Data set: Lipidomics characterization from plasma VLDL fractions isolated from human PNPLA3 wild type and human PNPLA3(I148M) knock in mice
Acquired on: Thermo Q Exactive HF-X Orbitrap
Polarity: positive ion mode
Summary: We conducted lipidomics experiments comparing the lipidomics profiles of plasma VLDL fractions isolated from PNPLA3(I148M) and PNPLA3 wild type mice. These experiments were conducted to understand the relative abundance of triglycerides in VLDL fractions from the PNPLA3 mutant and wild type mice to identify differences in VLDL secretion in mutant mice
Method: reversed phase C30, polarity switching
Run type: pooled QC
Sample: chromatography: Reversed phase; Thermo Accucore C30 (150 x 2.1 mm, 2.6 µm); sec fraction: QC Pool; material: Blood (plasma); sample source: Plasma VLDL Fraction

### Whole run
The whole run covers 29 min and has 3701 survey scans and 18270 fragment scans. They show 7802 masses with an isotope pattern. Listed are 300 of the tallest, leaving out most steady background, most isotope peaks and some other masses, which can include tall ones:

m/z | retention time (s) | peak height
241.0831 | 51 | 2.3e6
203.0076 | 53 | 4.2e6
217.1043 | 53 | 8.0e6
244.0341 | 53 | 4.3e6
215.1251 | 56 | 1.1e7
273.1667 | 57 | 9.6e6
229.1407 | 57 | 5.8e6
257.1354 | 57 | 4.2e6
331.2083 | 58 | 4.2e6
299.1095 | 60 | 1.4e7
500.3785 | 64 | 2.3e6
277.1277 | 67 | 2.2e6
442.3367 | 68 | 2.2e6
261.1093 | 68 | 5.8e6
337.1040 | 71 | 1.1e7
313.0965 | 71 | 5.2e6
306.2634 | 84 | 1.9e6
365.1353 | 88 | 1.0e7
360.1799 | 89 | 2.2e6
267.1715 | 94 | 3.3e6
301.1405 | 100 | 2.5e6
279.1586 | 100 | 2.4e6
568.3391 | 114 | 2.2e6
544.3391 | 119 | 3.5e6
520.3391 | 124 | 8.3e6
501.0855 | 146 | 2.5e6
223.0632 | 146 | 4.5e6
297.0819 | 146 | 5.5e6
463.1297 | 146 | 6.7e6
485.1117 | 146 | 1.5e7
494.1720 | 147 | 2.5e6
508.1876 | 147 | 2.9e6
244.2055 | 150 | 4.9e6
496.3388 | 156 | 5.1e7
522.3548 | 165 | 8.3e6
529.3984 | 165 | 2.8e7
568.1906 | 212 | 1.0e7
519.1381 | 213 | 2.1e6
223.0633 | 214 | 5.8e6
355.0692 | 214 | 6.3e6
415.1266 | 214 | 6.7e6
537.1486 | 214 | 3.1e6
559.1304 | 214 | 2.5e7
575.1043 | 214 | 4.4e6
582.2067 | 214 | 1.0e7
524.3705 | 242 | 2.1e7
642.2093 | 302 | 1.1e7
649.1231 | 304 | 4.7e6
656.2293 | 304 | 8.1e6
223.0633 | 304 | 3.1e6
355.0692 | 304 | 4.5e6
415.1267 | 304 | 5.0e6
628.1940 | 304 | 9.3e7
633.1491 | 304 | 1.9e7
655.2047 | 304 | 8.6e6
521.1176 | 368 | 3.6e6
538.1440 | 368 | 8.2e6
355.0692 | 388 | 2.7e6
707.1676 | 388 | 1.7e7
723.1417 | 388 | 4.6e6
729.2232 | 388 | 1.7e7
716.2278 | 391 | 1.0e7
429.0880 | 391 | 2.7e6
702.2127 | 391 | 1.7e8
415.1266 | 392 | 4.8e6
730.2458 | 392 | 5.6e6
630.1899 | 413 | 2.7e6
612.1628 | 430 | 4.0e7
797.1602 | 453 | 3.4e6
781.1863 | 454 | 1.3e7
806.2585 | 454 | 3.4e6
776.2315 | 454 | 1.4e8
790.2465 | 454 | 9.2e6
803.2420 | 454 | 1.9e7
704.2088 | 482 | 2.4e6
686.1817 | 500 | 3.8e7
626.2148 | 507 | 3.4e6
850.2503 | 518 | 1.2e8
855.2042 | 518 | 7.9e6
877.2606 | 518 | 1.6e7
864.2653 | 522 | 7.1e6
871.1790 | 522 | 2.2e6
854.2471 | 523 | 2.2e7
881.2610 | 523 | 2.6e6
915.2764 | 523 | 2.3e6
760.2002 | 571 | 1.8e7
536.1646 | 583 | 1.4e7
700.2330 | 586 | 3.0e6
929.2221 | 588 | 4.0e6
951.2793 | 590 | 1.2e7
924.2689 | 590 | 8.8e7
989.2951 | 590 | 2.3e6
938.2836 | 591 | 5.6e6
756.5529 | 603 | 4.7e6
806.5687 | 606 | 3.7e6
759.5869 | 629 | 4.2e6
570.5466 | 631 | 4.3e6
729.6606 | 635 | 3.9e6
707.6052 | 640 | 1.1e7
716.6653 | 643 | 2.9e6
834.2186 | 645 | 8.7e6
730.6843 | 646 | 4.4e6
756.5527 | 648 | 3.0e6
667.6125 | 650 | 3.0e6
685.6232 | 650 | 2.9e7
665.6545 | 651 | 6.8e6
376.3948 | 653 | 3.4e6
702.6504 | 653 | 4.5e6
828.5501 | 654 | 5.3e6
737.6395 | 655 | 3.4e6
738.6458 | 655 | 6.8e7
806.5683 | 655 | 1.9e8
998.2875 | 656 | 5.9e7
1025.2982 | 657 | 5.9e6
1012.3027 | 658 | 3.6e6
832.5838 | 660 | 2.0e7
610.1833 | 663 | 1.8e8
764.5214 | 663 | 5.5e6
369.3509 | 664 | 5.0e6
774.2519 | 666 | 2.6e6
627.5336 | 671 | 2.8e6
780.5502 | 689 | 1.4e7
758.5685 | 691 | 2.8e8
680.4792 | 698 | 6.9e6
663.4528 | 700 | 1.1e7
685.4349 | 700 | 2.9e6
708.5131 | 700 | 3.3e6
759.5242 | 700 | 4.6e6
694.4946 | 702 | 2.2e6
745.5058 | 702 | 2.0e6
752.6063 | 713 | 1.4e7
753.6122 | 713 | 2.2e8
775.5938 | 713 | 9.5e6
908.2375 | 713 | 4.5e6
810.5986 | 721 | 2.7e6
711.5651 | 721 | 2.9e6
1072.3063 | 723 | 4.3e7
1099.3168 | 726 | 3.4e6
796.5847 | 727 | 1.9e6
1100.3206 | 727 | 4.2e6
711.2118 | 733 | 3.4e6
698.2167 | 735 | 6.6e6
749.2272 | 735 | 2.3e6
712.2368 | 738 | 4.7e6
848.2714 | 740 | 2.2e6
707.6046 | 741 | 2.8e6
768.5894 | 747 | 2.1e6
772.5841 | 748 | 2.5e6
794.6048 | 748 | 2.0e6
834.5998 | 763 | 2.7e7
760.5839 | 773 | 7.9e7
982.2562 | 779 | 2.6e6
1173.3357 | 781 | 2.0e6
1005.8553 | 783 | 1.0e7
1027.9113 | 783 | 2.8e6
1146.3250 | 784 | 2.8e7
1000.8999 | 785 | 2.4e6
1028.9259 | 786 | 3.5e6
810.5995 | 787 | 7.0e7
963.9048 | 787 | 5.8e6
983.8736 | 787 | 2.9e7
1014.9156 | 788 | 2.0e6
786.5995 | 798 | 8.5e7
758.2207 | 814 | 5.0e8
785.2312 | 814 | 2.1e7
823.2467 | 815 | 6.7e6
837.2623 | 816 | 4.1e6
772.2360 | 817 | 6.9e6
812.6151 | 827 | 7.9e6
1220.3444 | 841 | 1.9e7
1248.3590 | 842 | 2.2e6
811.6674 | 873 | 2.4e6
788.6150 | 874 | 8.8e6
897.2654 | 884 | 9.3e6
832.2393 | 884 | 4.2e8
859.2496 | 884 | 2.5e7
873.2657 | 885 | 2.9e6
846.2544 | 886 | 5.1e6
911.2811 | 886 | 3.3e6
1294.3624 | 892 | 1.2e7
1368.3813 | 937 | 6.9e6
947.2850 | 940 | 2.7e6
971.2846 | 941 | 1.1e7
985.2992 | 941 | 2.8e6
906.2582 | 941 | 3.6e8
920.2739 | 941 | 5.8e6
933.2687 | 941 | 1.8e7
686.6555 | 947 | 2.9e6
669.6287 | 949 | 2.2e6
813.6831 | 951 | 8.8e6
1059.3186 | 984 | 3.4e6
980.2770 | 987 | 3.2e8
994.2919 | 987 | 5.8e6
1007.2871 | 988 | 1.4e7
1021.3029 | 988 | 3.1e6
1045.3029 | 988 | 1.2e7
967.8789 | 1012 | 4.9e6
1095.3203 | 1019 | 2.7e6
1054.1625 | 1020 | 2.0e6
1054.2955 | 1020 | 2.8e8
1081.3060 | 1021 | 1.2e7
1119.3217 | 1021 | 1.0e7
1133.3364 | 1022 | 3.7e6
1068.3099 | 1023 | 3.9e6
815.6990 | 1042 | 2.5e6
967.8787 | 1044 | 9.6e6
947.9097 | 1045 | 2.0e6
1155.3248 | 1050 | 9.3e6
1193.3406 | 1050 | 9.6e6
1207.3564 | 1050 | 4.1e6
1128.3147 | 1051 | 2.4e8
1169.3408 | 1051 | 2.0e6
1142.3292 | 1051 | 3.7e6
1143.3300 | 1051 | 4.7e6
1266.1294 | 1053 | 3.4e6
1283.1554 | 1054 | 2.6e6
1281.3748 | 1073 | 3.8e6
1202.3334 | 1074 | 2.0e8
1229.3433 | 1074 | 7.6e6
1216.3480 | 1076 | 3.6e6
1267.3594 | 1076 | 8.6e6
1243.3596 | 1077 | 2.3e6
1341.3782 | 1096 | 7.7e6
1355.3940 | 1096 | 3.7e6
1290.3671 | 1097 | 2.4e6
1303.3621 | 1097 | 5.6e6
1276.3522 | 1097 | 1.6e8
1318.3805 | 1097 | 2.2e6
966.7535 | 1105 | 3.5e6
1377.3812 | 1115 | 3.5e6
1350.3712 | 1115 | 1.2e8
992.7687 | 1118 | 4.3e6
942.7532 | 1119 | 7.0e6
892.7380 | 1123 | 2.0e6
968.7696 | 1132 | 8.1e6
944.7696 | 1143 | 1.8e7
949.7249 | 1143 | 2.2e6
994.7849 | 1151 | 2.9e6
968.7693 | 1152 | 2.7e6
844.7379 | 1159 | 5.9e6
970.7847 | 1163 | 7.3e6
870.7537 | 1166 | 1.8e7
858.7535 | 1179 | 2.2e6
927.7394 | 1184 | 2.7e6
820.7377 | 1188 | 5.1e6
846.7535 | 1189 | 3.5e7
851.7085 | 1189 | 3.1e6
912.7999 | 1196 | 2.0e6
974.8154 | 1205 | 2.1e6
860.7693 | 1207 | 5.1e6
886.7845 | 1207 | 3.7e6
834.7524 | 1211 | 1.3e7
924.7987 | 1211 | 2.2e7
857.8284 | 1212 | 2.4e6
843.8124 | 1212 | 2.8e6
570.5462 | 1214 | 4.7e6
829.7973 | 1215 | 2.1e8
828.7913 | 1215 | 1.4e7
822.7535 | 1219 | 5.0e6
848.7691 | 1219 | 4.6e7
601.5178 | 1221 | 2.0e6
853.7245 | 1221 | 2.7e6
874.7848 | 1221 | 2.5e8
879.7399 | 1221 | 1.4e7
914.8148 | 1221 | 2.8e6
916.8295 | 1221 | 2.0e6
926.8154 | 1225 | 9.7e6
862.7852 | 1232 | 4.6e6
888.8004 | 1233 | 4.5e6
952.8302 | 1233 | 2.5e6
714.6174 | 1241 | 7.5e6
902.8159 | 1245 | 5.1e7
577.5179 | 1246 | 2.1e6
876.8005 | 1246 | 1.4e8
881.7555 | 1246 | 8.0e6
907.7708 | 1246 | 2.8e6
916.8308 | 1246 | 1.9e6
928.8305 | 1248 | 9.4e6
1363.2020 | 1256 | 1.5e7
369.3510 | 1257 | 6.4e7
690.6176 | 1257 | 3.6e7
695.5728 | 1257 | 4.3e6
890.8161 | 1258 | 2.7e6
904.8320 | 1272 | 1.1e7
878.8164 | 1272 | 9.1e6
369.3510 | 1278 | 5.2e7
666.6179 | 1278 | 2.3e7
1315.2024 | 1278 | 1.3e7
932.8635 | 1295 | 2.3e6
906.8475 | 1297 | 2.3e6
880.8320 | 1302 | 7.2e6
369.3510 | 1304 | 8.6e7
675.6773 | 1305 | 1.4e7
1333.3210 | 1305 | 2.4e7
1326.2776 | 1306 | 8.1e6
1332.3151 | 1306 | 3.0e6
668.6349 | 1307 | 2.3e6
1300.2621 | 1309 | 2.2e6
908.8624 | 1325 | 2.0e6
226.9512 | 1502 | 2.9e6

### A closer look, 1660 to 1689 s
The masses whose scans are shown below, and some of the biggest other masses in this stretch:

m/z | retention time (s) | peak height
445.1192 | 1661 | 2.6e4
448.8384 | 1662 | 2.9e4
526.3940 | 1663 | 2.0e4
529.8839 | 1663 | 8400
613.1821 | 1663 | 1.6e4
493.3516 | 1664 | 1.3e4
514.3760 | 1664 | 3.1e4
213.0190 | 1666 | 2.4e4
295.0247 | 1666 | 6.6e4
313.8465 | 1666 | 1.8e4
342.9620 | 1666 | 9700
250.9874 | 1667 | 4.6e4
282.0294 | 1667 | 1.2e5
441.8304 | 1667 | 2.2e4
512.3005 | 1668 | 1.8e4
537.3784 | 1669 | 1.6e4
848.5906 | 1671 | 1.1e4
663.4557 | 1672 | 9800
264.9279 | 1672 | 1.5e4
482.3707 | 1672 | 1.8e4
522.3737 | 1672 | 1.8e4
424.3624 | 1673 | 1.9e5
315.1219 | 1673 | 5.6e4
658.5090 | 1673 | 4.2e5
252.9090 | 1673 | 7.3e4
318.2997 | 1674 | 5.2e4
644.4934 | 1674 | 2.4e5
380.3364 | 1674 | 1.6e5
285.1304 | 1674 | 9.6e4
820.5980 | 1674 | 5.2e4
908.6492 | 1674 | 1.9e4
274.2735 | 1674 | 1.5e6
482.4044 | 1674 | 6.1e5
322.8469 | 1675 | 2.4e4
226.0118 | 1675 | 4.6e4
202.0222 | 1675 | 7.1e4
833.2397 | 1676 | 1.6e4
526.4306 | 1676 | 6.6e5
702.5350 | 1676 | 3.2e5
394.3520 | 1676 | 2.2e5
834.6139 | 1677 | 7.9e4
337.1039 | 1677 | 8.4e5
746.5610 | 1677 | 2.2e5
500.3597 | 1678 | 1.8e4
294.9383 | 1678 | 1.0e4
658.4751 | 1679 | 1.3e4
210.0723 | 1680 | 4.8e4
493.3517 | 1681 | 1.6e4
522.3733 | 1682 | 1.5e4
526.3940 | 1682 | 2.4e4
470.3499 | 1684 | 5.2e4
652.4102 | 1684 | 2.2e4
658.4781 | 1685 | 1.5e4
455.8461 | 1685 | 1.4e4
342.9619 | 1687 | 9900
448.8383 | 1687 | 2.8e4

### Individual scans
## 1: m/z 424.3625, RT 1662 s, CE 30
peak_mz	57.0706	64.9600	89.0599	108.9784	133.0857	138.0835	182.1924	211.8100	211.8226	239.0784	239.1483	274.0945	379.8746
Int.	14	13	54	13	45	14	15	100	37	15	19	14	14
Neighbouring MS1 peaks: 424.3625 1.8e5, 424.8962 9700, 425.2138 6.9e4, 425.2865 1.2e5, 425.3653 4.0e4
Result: Tentative composition C22H50NO6+. The call may need more than this one scan. Much of the strong signal is not assigned to this ion.

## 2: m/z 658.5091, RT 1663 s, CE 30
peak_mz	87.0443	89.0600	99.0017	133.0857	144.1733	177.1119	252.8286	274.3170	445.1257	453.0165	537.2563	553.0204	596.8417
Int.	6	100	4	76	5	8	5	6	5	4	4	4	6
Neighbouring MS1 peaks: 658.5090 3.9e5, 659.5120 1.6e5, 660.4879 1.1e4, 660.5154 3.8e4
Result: Likely formula C33H68O11 ([M+NH4]+, ion C33H72NO11+). Likely class: Organooxygen compounds.
Peak formulas, by exact mass: 177.1119: C8H17O4+; 133.0857: C6H13O3+; 89.0600: C4H9O2+; 87.0443: C4H7O2+
Candidates for C33H68O11 [M+NH4]+, with the chance of each: C13-Alcohol-10-ethoxylate, CCCCCCCCCCCCCOCCOCCOCCOCCOCCOCCOCCOCCOCCOCCO, p=0.11; CCCCCCCCCCCC(C)OCCOCCOCCOCCOCCOCCOCCOCCOCCOCCO, p=0.11; CC(C)CCCCCCCCCCOCCOCCOCCOCCOCCOCCOCCOCCOCCOCCO, p=0.05; something else, p=0.73

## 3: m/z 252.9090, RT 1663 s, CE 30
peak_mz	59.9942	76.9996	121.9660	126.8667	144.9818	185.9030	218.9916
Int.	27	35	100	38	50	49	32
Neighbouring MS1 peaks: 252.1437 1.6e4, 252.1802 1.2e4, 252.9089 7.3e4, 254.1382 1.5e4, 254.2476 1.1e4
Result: Likely inorganic or metal-containing ion.

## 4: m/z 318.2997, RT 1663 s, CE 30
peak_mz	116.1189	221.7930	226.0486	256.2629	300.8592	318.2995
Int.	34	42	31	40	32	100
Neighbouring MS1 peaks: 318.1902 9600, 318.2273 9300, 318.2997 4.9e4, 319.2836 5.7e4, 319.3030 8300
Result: Tentative composition C18H40NO3+.

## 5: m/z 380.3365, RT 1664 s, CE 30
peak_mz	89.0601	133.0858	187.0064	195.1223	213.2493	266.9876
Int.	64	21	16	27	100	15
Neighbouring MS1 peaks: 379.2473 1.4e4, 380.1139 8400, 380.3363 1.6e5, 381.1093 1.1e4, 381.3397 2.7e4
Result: Tentative composition C20H46NO5+.

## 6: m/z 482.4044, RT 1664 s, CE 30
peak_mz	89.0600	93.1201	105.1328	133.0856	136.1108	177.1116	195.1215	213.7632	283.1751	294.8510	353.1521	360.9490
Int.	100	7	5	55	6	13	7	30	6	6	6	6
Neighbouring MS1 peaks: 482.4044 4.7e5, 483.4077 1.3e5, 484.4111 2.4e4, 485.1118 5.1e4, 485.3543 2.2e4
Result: Likely formula C25H52O7 ([M+NH4]+, ion C25H56NO7+). Likely class: Organooxygen compounds.
Peak formulas, by exact mass: 283.1751: C12H27O7+
Candidates for C25H52O7 [M+NH4]+, with the chance of each: CCCCCCCCCCCCCOCCOCCOCCOCCOCCOCCO, p=0.50; something else, p=0.50

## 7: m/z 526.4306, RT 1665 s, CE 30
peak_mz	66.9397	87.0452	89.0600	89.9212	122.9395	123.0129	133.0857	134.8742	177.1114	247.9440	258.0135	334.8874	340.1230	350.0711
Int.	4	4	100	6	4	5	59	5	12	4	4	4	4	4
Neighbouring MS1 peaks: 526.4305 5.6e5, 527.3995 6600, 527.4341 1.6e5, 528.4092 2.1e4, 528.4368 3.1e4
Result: Tentative composition C27H60NO8+. The call may need more than this one scan.
Candidates for C27H56O8 [M+NH4]+, with the chance of each: CCCCCCCCCCCCCOCCOCCOCCOCCOCCOCCOCCO, p=0.13; CC(C)CCCCCCCCCCOCCOCCOCCOCCOCCOCCOCCO, p=0.10; something else, p=0.77

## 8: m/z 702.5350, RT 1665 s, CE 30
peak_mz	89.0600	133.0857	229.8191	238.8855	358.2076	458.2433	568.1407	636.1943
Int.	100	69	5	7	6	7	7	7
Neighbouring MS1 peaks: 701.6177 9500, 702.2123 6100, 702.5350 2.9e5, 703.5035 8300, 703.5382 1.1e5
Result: Tentative composition C35H76NO12+.
Peak formulas, by exact mass: 358.2076: C14H32NO9+; 133.0857: C6H13O3+; 89.0600: C4H9O2+
Candidates for C35H72O12 [M+NH4]+, with the chance of each: CCCCCCCCCCCCCOCCOCCOCCOCCOCCOCCOCCOCCOCCOCCOCCO, p=0.12; CCCCCCCOCCOCCOCCOCCOCCOCCOCCOCCOCCOCCOCCOCCCCCC, p=0.03; something else, p=0.85

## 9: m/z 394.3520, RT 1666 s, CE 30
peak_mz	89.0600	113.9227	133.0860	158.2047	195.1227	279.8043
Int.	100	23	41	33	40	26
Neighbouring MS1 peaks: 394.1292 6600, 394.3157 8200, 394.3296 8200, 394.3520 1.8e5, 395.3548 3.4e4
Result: Likely formula C21H44O5 ([M+NH4]+, ion C21H48NO5+). Likely class: Organooxygen compounds.
Peak formulas, by exact mass: 195.1227: C8H19O5+
Candidates for C21H44O5 [M+NH4]+, with the chance of each: 2-[2-[2-(2-tridecoxyethoxy)ethoxy]ethoxy]ethanol, CCCCCCCCCCCCCOCCOCCOCCOCCO, p=0.08; 2-[2-[2-(2-tridecan-7-yloxyethoxy)ethoxy]ethoxy]ethanol, CCCCCCC(CCCCCC)OCCOCCOCCOCCO, p=0.06; CCCCCCCCCCCC(C)OCCOCCOCCOCCO (in silico), p=0.04; something else, p=0.82

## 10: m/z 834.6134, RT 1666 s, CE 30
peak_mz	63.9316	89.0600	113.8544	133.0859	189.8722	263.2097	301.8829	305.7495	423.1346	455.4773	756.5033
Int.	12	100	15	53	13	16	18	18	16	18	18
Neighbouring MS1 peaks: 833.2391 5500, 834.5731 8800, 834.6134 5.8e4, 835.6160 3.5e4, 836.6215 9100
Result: [M+NH4]+ of C41H84O15; a weak lead is CCCCCCCCCCCCCOCCOCCOCCOCCOCCOCCOCCOCCOCCOCCOCCOCCOCCOCCO or something close to it. This scan alone may not settle the call.
Peak formulas, by exact mass: 423.1346: C13H27O15+; 133.0859: C6H13O3+; 89.0600: C4H9O2+

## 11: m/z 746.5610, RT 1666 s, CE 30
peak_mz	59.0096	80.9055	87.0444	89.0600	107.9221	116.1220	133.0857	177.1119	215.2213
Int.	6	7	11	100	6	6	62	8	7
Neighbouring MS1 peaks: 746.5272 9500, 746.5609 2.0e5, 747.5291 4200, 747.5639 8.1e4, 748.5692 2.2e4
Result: [M+NH4]+ of C37H76O13; a weak lead is CCCCCCCCCCCCCOCCOCCOCCOCCOCCOCCOCCOCCOCCOCCOCCOCCO or something close to it. Likely class: Organooxygen compounds.
Peak formulas, by exact mass: 177.1119: C8H17O4+; 133.0857: C6H13O3+; 89.0600: C4H9O2+; 87.0444: C4H7O2+
Candidates for C37H76O13 [M+NH4]+, with the chance of each: CCCCCCCCCCCCCOCCOCCOCCOCCOCCOCCOCCOCCOCCOCCOCCOCCO, p=0.28; CC(C)CCCCCCCCCCOCCOCCOCCOCCOCCOCCOCCOCCOCCOCCOCCOCCO, p=0.04; something else, p=0.68

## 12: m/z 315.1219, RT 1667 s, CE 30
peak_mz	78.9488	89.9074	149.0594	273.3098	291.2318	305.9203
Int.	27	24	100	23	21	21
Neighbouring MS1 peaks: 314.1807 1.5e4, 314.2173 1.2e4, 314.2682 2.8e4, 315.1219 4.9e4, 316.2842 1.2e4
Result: Tentative composition C18H19O5+. This scan alone may not settle the call. Much of the strong signal is not assigned to this ion.

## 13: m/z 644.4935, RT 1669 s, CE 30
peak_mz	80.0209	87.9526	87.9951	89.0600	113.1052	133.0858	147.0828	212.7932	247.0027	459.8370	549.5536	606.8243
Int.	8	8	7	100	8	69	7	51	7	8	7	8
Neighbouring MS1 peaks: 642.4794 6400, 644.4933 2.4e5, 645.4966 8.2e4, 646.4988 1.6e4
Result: [M+NH4]+ of C32H66O11; a weak lead is CCCCCCCCCCCCOCCOCCOCCOCCOCCOCCOCCOCCOCCOCCO or something close to it. Likely class: Organooxygen compounds.
Peak formulas, by exact mass: 133.0858: C6H13O3+; 89.0600: C4H9O2+

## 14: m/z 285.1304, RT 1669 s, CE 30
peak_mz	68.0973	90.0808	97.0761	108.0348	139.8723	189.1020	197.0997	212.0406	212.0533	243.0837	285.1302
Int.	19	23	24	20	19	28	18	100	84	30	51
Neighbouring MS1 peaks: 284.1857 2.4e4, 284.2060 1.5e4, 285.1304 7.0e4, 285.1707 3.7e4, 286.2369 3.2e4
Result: Neutral losses: C3H6 to 243.0837. By mass alone: 97.0761 C5H9N2+.

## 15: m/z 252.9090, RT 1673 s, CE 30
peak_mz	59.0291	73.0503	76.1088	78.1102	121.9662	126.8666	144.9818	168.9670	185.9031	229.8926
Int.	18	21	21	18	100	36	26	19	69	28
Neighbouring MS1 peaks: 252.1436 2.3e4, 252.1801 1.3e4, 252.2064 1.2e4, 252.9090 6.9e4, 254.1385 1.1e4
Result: Likely inorganic or metal-containing ion.

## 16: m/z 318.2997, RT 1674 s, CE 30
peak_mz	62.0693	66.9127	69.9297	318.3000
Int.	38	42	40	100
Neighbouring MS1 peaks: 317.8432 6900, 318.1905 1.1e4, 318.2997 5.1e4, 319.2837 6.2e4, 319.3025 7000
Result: Tentative composition C18H40NO3+. This scan alone may not settle the call. Much of the strong signal is not assigned to this ion.

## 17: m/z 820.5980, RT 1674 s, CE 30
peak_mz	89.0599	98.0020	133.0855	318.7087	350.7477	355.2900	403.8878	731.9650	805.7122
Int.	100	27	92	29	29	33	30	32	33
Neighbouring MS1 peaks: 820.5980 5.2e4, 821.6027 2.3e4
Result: Tentative composition C40H86NO15+.

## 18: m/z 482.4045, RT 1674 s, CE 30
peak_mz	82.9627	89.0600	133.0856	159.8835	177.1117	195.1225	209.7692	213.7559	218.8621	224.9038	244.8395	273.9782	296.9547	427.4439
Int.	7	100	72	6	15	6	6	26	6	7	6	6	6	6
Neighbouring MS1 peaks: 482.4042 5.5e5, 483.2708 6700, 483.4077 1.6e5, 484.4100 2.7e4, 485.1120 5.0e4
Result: Likely formula C25H52O7 ([M+NH4]+, ion C25H56NO7+). Likely class: Organooxygen compounds. This scan alone may not settle the call.
Peak formulas, by exact mass: 195.1225: C8H19O5+
Candidates for C25H52O7 [M+NH4]+, with the chance of each: CCCCCCCCCCCCCOCCOCCOCCOCCOCCOCCO, p=0.25; CCCCCCCCCCCC(C)OCCOCCOCCOCCOCCOCCO (in silico), p=0.05; something else, p=0.70

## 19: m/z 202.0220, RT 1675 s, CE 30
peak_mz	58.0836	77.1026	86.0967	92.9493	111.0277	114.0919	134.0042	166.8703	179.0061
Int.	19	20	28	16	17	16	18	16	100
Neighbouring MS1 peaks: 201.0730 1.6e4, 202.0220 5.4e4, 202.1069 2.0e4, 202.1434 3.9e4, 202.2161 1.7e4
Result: No annotation. The spectrum may be mixed.

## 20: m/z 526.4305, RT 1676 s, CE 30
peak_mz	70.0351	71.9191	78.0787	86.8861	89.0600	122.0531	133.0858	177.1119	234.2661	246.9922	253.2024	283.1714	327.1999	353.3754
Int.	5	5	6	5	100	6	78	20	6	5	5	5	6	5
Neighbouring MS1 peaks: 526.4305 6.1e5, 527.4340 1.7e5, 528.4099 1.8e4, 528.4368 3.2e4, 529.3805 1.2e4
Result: Tentative composition C27H60NO8+. The call may need more than this one scan.
Candidates for C27H56O8 [M+NH4]+, with the chance of each: CCCCCCCCCCCCCOCCOCCOCCOCCOCCOCCOCCO, p=0.13; CC(C)CCCCCCCCCCOCCOCCOCCOCCOCCOCCOCCO, p=0.10; something else, p=0.77

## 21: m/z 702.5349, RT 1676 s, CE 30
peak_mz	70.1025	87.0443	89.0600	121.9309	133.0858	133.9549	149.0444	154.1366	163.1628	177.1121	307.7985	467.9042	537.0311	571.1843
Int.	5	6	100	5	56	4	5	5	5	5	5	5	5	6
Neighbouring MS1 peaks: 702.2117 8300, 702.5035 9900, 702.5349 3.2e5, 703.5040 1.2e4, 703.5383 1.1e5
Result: Tentative composition C35H76NO12+.
Peak formulas, by exact mass: 177.1121: C8H17O4+; 149.0444: C5H9O5+; 133.0858: C6H13O3+; 89.0600: C4H9O2+; 87.0443: C4H7O2+
Candidates for C35H72O12 [M+NH4]+, with the chance of each: CCCCCCCCCCCCCOCCOCCOCCOCCOCCOCCOCCOCCOCCOCCOCCO, p=0.22; something else, p=0.78

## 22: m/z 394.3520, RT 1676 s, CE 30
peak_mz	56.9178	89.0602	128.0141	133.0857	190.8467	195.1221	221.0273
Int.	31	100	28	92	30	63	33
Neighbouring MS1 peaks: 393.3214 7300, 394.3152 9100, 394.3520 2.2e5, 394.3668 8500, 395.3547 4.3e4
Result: Likely formula C21H44O5 ([M+NH4]+, ion C21H48NO5+). Likely class: Organooxygen compounds.
Peak formulas, by exact mass: 195.1221: C8H19O5+
Candidates for C21H44O5 [M+NH4]+, with the chance of each: 2-[2-[2-(2-tridecoxyethoxy)ethoxy]ethoxy]ethanol, CCCCCCCCCCCCCOCCOCCOCCOCCO, p=0.16; CCCCCCCCCCCC(C)OCCOCCOCCOCCO (in silico), p=0.03; something else, p=0.81

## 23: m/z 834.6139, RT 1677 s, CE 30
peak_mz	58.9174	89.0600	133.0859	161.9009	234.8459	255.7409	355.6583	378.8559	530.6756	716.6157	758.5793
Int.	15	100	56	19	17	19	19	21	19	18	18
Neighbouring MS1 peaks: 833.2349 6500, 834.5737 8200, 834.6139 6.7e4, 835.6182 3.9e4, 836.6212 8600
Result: By mass alone: 133.0859 C6H13O3+, 89.0600 C4H9O2+. Often a marker: 133.0859 (polyethylene glycol unit), 89.0600 (polyethylene glycol unit); isomers are possible.

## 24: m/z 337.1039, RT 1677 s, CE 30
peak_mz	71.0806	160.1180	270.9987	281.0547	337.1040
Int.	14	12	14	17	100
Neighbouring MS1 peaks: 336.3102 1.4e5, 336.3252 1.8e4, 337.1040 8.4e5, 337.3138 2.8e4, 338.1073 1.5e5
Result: Tentative composition C18H18NaO5+. Another ion of the same compound would help confirm this.

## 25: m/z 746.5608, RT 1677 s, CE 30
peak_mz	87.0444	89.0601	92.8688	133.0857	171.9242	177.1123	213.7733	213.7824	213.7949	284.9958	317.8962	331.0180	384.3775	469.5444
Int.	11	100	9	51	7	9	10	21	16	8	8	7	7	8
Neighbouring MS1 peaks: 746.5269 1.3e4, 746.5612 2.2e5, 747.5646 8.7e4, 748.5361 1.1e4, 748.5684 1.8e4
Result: Tentative composition C37H80NO13+. The call may need more than this one scan.
Peak formulas, by exact mass: 177.1123: C8H17O4+; 133.0857: C6H13O3+; 89.0601: C4H9O2+; 87.0444: C4H7O2+
Candidates for C37H76O13 [M+NH4]+, with the chance of each: CCCCCCCCCCCCCOCCOCCOCCOCCOCCOCCOCCOCCOCCOCCOCCOCCO, p=0.20; something else, p=0.80

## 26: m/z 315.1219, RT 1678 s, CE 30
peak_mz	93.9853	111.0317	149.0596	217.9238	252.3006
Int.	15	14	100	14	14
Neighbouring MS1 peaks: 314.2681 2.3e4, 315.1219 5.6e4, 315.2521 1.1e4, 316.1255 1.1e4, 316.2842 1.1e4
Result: Tentative composition C18H19O5+.
Peak formulas, by exact mass: 149.0596: C9H9O2+

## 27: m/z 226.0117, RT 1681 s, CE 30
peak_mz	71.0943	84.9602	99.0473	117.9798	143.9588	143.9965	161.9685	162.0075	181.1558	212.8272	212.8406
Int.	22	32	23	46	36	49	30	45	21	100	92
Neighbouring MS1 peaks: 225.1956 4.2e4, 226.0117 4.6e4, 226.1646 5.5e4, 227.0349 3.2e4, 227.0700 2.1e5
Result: Likely inorganic or metal-containing ion. The spectrum may be mixed.

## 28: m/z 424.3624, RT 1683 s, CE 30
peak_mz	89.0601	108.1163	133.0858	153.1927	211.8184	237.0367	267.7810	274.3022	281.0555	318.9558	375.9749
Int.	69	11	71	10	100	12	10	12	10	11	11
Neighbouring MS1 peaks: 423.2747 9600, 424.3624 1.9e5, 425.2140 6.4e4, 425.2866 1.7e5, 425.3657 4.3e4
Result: Tentative composition C22H50NO6+. Much of the strong signal is not assigned to this ion.

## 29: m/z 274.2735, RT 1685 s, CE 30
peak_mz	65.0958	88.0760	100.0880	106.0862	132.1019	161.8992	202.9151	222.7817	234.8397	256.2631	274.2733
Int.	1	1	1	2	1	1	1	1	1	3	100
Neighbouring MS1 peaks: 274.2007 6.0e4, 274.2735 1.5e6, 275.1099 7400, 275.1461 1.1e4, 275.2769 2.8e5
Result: Ion formula C16H36NO2+; adduct and structure open.
Peak formulas, by exact mass: 274.2733: C16H36NO2+ precursor; 256.2631: C16H34NO+ (loss of H2O); 132.1019: C6H14NO2+; 106.0862: C4H12NO2+; 88.0760: C4H10NO+

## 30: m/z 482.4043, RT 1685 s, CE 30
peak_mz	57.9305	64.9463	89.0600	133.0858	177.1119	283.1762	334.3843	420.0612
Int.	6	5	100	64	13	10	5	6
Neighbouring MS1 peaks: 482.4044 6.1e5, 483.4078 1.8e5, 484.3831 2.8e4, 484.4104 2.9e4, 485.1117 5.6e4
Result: Likely formula C25H52O7 ([M+NH4]+, ion C25H56NO7+).
Peak formulas, by exact mass: 283.1762: C12H27O7+
Candidates for C25H52O7 [M+NH4]+, with the chance of each: CCCCCCCCCCCCCOCCOCCOCCOCCOCCOCCO, p=0.28; CCCCCCCCCCCC(C)OCCOCCOCCOCCOCCOCCO (in silico), p=0.06; something else, p=0.66

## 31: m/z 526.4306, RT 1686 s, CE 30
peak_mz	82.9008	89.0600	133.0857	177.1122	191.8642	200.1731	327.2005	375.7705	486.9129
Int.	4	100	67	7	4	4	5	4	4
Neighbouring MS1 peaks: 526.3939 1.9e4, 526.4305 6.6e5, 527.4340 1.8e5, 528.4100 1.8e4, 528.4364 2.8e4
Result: Likely formula C27H56O8 ([M+NH4]+, ion C27H60NO8+).
Candidates for C27H56O8 [M+NH4]+, with the chance of each: CCCCCCCCCCCCCOCCOCCOCCOCCOCCOCCOCCO, p=0.19; CCCCCCCCCCCC(C)OCCOCCOCCOCCOCCOCCOCCO (in silico), p=0.10; something else, p=0.71

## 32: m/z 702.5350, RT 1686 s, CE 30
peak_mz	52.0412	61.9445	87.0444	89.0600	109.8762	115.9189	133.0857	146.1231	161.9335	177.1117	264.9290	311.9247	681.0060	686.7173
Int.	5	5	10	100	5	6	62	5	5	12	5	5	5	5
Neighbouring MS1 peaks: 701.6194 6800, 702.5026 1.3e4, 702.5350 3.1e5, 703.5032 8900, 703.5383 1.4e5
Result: Tentative composition C35H76NO12+.
Peak formulas, by exact mass: 177.1117: C8H17O4+; 133.0857: C6H13O3+; 89.0600: C4H9O2+; 87.0444: C4H7O2+
Candidates for C35H72O12 [M+NH4]+, with the chance of each: CCCCCCCCCCCCCOCCOCCOCCOCCOCCOCCOCCOCCOCCOCCOCCO, p=0.22; something else, p=0.78

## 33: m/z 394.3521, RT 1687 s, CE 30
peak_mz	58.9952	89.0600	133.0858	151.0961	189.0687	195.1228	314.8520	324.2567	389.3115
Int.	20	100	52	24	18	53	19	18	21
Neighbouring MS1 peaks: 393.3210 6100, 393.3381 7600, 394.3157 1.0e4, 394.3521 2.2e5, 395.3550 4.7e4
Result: Likely formula C21H44O5 ([M+NH4]+, ion C21H48NO5+).
Peak formulas, by exact mass: 195.1228: C8H19O5+; 151.0961: C6H15O4+
Candidates for C21H44O5 [M+NH4]+, with the chance of each: 2-[2-[2-(2-tridecoxyethoxy)ethoxy]ethoxy]ethanol, CCCCCCCCCCCCCOCCOCCOCCOCCO, p=0.09; 2-[2-[2-(2-tridecan-7-yloxyethoxy)ethoxy]ethoxy]ethanol, CCCCCCC(CCCCCC)OCCOCCOCCOCCO, p=0.06; CCCCCCCCCCCC(C)OCCOCCOCCOCCO (in silico), p=0.04; something else, p=0.81

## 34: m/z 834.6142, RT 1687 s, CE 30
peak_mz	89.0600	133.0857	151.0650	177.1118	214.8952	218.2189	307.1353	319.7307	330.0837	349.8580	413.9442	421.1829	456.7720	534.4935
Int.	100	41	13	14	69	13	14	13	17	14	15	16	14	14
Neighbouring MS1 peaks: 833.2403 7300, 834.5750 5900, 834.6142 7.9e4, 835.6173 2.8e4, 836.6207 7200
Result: By mass alone: 133.0857 C6H13O3+, 89.0600 C4H9O2+. Often a marker: 133.0857 (polyethylene glycol unit), 89.0600 (polyethylene glycol unit); isomers are possible.

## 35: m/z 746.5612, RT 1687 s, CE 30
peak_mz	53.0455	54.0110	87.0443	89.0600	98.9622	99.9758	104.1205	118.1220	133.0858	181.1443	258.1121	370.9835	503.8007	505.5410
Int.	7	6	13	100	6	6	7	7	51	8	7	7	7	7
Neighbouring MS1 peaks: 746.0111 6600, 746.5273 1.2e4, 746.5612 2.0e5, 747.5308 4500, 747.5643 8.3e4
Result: [M+NH4]+ of C37H76O13; a weak lead is CCCCCCCCCCCCCOCCOCCOCCOCCOCCOCCOCCOCCOCCOCCOCCOCCO or something close to it.
Peak formulas, by exact mass: 258.1121: C15H16NO3+; 133.0858: C6H13O3+; 89.0600: C4H9O2+; 87.0443: C4H7O2+
Candidates for C37H76O13 [M+NH4]+, with the chance of each: CCCCCCCCCCCCCOCCOCCOCCOCCOCCOCCOCCOCCOCCOCCOCCOCCO, p=0.27; CC(C)CCCCCCCCCCOCCOCCOCCOCCOCCOCCOCCOCCOCCOCCOCCOCCO, p=0.04; something else, p=0.69

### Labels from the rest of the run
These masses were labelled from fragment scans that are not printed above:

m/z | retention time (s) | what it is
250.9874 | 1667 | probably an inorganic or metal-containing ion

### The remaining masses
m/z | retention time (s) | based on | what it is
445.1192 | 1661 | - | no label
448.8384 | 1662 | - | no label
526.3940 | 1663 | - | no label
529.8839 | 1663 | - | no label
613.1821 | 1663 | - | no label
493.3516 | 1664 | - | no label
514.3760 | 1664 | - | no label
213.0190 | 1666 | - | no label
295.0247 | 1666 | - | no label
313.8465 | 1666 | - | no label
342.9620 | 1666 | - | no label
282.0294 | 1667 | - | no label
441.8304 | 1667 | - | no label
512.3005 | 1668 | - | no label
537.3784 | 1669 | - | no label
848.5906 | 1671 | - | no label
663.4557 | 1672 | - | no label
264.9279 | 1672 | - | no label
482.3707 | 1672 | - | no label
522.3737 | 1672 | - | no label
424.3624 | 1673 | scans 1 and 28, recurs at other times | tentatively C22H50NO6+ (the spectrum may be mixed) (perhaps background, or a peak's tail)
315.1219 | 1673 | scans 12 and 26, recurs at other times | tentatively C18H19O5+ (the spectrum may be mixed) (perhaps background, or a peak's tail)
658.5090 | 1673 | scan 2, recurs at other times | probably C33H68O11 [M+NH4]+ (perhaps background, or a peak's tail)
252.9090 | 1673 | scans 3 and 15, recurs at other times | probably an inorganic or metal-containing ion (perhaps background, or a peak's tail)
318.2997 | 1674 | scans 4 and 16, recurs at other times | tentatively C18H40NO3+ (perhaps background, or a peak's tail)
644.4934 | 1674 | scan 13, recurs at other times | tentatively CCCCCCCCCCCCOCCOCCOCCOCCOCCOCCOCCOCCOCCOCCO or an isomer, C32H66O11 [M+NH4]+, usually a lab contaminant (perhaps background, or a peak's tail)
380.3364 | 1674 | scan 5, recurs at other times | tentatively C20H46NO5+ (perhaps background, or a peak's tail)
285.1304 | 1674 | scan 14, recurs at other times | no label (perhaps background, or a peak's tail)
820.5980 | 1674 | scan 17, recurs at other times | tentatively C40H86NO15+ (perhaps background, or a peak's tail)
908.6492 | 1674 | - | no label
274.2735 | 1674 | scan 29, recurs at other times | C16H36NO2+ (perhaps background, or a peak's tail)
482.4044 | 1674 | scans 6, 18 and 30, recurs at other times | probably C25H52O7 [M+NH4]+ (perhaps background, or a peak's tail)
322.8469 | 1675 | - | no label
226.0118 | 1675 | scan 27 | probably an inorganic or metal-containing ion
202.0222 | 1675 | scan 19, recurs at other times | no label (perhaps background, or a peak's tail)
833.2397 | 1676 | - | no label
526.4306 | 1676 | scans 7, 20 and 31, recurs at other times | probably C27H56O8 [M+NH4]+ (perhaps background, or a peak's tail)
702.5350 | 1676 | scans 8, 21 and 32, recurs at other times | tentatively C35H76NO12+ (perhaps background, or a peak's tail)
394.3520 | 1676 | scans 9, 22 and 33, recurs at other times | probably C21H44O5 [M+NH4]+ (perhaps background, or a peak's tail)
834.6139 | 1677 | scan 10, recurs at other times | tentatively CCCCCCCCCCCCCOCCOCCOCCOCCOCCOCCOCCOCCOCCOCCOCCOCCOCCOCCO or an isomer, C41H84O15 [M+NH4]+, usually a lab contaminant (perhaps background, or a peak's tail)
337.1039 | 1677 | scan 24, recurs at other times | tentatively C18H18NaO5+ (perhaps background, or a peak's tail)
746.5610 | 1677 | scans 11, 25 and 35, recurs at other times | tentatively CCCCCCCCCCCCCOCCOCCOCCOCCOCCOCCOCCOCCOCCOCCOCCOCCO or an isomer, C37H76O13 [M+NH4]+, usually a lab contaminant (perhaps background, or a peak's tail)
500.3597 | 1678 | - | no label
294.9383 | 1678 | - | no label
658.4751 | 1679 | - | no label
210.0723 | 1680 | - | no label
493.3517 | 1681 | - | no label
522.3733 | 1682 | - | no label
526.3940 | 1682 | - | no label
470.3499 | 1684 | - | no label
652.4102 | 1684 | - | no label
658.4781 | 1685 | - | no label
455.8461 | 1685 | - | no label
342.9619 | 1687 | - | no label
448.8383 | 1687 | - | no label